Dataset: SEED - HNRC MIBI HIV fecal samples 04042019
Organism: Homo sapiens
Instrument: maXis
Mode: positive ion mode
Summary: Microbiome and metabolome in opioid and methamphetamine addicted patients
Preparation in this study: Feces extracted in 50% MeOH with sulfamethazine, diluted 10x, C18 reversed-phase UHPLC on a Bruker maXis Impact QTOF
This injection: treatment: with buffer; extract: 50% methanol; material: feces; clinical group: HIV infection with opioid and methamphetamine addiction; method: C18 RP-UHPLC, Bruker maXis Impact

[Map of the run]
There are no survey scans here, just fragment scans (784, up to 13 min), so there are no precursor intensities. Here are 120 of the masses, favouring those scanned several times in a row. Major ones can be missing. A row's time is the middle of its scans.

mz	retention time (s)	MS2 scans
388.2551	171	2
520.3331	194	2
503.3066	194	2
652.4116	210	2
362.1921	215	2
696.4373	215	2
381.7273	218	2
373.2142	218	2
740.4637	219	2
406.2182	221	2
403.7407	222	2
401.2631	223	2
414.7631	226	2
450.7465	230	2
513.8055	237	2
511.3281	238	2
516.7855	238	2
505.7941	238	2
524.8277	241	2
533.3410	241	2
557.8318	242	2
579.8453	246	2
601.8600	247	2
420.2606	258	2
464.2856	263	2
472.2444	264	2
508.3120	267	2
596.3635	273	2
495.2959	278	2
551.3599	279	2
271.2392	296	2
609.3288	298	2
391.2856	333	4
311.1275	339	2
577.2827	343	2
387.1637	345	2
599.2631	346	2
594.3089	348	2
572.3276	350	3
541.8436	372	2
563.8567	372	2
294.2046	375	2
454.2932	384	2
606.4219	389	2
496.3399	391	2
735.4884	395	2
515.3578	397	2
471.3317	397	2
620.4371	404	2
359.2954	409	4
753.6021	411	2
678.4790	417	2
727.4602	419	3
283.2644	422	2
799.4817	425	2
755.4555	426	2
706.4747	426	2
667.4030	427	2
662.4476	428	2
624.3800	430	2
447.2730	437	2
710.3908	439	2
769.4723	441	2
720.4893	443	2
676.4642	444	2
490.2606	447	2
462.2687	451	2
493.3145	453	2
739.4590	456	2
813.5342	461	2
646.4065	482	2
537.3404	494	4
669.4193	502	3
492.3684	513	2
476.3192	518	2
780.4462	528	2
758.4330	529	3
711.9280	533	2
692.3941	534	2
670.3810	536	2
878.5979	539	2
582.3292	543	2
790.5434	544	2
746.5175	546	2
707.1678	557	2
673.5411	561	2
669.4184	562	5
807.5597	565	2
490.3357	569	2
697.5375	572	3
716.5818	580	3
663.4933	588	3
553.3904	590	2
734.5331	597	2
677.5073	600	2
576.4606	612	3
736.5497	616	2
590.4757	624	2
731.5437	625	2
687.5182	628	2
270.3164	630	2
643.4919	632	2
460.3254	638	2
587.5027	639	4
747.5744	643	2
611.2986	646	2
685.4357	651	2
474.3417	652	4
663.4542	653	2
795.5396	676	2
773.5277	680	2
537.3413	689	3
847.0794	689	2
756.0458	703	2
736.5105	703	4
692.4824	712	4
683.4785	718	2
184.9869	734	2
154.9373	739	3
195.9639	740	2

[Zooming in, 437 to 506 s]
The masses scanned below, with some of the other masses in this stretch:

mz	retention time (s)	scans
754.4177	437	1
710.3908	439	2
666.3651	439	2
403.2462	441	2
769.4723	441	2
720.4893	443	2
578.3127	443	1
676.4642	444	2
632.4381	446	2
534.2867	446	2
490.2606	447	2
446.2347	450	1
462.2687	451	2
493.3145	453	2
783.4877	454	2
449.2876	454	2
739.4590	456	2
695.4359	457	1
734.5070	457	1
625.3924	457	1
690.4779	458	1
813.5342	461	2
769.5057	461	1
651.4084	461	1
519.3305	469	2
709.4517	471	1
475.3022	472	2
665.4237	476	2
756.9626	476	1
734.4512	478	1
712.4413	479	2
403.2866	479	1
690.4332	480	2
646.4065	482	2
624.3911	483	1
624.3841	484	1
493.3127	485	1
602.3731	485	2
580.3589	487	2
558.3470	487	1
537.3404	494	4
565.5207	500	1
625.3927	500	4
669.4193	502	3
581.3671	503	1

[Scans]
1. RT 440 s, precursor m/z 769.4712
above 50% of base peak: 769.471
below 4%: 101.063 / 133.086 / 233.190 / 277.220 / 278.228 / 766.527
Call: Composition C39H70NaO13+; not identified further. This ion alone may not settle the call.

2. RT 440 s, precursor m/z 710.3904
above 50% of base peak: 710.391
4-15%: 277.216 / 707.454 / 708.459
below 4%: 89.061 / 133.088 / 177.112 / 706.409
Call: Fragments with one fitting formula: 89.061 C4H9O2+. No confident formula. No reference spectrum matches.

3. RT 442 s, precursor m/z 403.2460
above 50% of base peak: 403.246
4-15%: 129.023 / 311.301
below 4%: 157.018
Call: Tentative composition C22H36NaO5+. A better scan would help confirm this.

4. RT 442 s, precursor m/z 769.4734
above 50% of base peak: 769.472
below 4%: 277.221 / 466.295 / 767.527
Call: Composition C39H70NaO13+; not identified further. This ion alone may not settle the call.

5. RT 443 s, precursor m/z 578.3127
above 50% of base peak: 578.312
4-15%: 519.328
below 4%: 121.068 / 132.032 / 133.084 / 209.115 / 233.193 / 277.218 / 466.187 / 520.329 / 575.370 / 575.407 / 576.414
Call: Tentative composition C29H49NNaO7S+. This ion alone may not settle the call.

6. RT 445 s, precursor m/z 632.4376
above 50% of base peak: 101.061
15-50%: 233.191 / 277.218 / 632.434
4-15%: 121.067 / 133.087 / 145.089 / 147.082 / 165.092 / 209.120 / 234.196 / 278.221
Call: Ion C33H62NO10+, likely [M+NH4]+ of C33H58O10; structure open.
Ranked candidates for C33H58O10 [M+NH4]+: CCC(=O)OCCOCCOCCOCCOCCOCCOCCOCCOc1ccc(C(C)(C)CC(C)(C)C)cc1 (in silico): 8%; CCCCCCCCc1ccc(OCCOCCOCCOCCOCCOCCOCCOCCC(=O)OCC)cc1: 3%; something else: 89%
Peak assignments: 277.218 C18H29O2+; 233.191 C16H25O+; 209.120 C12H17O3+; 165.092 C10H13O2+; 147.082 C10H11O+; 121.067 C8H9O+; 101.061 C5H9O2+

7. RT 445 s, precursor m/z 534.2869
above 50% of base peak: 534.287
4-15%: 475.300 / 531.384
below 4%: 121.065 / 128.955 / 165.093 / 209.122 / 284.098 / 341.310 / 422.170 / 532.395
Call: Tentative composition C27H45NNaO6S+.

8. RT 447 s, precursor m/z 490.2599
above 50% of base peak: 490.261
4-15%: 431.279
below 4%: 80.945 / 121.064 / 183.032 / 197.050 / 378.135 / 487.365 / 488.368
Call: Tentative composition C25H41NNaO5S+. This ion alone may not settle the call.
Peak assignments: 490.261 C25H41NNaO5S+ precursor; 431.279 C24H40NaO5+ loss of CHNS; 378.135 C17H25NNaO5S+; 197.050 C6H13O5S+; 121.064 C6H10NaO+

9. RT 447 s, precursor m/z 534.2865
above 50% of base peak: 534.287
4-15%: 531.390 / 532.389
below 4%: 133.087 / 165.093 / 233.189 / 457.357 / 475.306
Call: Tentative composition C27H45NNaO6S+. A better scan would help confirm this.

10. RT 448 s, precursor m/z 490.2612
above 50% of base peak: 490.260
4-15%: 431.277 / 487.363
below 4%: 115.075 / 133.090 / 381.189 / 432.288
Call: Tentative composition C25H41NNaO5S+. This ion alone may not settle the call.

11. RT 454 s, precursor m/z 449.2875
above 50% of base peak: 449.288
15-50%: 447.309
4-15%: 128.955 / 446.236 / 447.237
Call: Tentative composition C24H42NaO6+. This ion alone may not settle the call.

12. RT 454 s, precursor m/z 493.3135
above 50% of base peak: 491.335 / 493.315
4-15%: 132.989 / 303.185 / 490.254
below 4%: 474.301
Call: Tentative composition C26H46NaO7+. This ion alone may not settle the call.

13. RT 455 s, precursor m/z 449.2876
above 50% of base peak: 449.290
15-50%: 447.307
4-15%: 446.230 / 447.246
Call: Tentative composition C24H42NaO6+. This ion alone may not settle the call.

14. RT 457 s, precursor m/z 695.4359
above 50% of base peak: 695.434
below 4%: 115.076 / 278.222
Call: [M+Na]+ of C36H64O11; best candidate, uncertain: CCCCCCCCc1ccc(OCCOCCOCCOCCOCCOCCOCCOCCOCCOC(=O)CCC)cc1. This ion alone may not settle the call.
Peak assignments: 695.434 C36H64NaO11+ precursor; 115.076 C6H11O2+

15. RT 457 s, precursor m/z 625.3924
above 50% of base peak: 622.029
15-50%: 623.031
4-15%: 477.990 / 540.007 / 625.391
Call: Tentative composition C34H57O10+. The call may need more than this one scan. Some main peaks are unassigned, so the spectrum may be mixed.

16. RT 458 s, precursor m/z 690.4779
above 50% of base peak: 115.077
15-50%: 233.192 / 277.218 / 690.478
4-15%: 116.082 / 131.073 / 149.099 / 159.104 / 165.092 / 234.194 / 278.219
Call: Comes out with scan 14, and together they fit one molecule, C36H64O11, as [M+Na]+ there and [M+NH4]+ here. [M+NH4]+ of C36H64O11; best candidate, uncertain: CCCCCCCCc1ccc(OCCOCCOCCOCCOCCOCCOCCOCCOCCOC(=O)CCC)cc1.
Ranked candidates: CCCCCCCCc1ccc(OCCOCCOCCOCCOCCOCCOCCOCCOCCOC(=O)CCC)cc1 as [M+NH4]+: 60%; C=COCCOCCOCCOCCOCCOCCOCCOCCOCCOCCOc1ccc(CCCCCCCC)cc1 as [M+NH4]+: 6%; CCCCCCCCc1ccc(OCCOCCOCCOCCOCCOCCOCCOCCOCCOCCOCCN)cc1 as [M+H]+: 5%; something else: 29%
Peak assignments: 690.478 C36H68NO11+ precursor; 277.218 C18H29O2+; 233.192 C16H25O+; 165.092 C10H13O2+; 115.077 C6H11O2+

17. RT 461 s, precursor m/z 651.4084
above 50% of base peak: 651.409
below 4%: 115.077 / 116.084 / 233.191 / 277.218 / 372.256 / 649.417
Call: [M+Na]+ of C34H60O10; best candidate, uncertain: CCCCCCCCc1ccc(OCCOCCOCCOCCOCCOCCOCCOCCOC(=O)CCC)cc1. Class: Benzene and substituted derivatives. This ion alone may not settle the call.
Peak assignments: 651.409 C34H60NaO10+ precursor; 277.218 C18H29O2+; 233.191 C16H25O+; 115.077 C6H11O2+

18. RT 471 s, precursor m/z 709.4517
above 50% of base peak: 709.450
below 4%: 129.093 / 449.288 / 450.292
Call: Composition C37H66NaO11+; not identified further. This ion alone may not settle the call.

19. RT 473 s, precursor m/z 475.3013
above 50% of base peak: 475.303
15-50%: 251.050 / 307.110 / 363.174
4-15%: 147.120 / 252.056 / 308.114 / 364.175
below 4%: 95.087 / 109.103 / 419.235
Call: Ion C28H44O4P+, likely [M+H]+ of C28H43O4P; structure open. Class: Organic phosphoric acids and derivatives.
Peak assignments: 475.303 C28H44O4P+ precursor; 419.235 C24H36O4P+ loss of C4H8; 363.174 C20H28O4P+; 307.110 C16H20O4P+; 109.103 C8H13+; 95.087 C7H11+

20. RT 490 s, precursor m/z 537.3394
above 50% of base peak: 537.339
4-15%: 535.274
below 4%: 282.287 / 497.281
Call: Likely siloxane background ion. A better scan would help confirm this.

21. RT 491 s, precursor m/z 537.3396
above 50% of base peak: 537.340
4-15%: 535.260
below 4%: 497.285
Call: Likely siloxane background ion. A better scan would help confirm this.

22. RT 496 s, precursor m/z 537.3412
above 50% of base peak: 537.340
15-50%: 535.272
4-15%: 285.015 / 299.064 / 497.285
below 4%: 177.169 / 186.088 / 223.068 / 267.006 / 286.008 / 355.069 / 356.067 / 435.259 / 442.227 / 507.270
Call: Tentative composition C28H50NaO8+. This ion alone may not settle the call.

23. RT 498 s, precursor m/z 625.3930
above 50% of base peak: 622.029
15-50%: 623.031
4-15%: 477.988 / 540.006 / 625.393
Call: Composition C32H58NaO10+; not identified further. This ion alone may not settle the call. Some main peaks are unassigned, so the spectrum may be mixed.

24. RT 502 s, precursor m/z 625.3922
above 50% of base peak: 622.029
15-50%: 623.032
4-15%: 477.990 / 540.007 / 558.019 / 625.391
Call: Tentative composition C32H58NaO10+. This ion alone may not settle the call. Some main peaks are unassigned, so the spectrum may be mixed.

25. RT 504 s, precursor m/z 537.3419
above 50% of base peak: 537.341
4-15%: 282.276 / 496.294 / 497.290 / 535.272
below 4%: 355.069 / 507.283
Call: Tentative composition C28H50NaO8+. This ion alone may not settle the call.

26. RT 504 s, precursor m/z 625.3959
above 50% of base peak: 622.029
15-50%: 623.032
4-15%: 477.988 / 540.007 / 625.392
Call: Tentative composition C34H57O10+. The call may need more than this one scan. Some main peaks are unassigned, so the spectrum may be mixed.

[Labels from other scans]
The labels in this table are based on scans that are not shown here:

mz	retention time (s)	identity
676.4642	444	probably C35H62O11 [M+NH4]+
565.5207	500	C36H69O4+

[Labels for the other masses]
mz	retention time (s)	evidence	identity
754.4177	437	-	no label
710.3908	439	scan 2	no label
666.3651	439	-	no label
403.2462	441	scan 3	tentatively C22H36NaO5+
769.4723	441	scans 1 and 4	probably C39H70NaO13+
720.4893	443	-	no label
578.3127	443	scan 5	tentatively C29H49NNaO7S+
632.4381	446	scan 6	probably C33H58O10 [M+NH4]+
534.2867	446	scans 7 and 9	tentatively C27H45NNaO6S+
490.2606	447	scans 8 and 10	tentatively C25H41NNaO5S+
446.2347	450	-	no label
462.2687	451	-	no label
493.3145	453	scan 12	tentatively C26H46NaO7+
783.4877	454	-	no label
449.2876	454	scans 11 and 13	tentatively C24H42NaO6+
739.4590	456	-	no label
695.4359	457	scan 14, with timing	probably [M+Na]+ of the molecule that gives 690.4779 (C36H64O11), usually a lab contaminant
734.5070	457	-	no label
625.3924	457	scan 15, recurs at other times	tentatively C34H57O10+ (the spectrum may be mixed) (perhaps background, or a peak's tail)
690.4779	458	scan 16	tentatively CCCCCCCCc1ccc(OCCOCCOCCOCCOCCOCCOCCOCCOCCOC(=O)CCC)cc1, C36H64O11 [M+NH4]+, usually a lab contaminant
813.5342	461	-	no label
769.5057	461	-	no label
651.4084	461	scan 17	tentatively CCCCCCCCc1ccc(OCCOCCOCCOCCOCCOCCOCCOCCOC(=O)CCC)cc1, C34H60O10 [M+Na]+, usually a lab contaminant
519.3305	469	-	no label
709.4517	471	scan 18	probably C37H66NaO11+
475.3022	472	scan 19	probably C28H43O4P [M+H]+
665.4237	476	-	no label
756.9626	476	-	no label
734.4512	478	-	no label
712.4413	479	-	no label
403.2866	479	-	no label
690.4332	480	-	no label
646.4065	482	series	probably an ethoxylated polymer, in a series 44.026 Da apart in neutral mass
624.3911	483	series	probably an ethoxylated polymer, in a series 44.026 Da apart in neutral mass
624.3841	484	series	probably an ethoxylated polymer, in a series 44.026 Da apart in neutral mass
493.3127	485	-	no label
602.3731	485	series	probably an ethoxylated polymer, in a series 44.026 Da apart in neutral mass
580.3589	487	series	probably an ethoxylated polymer, in a series 44.026 Da apart in neutral mass
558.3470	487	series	probably an ethoxylated polymer, in a series 44.026 Da apart in neutral mass
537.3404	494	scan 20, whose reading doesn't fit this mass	no label
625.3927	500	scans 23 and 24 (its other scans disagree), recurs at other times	probably C32H58NaO10+ (the spectrum may be mixed) (perhaps background, or a peak's tail)
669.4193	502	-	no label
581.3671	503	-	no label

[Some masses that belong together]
- At 458 s, 2 masses probably come from one molecule, tentatively CCCCCCCCc1ccc(OCCOCCOCCOCCOCCOCCOCCOCCOCCOC(=O)CCC)cc1 (C36H64O11), usually a lab contaminant: 690.4779 [M+NH4]+ and 695.4359 [M+Na]+.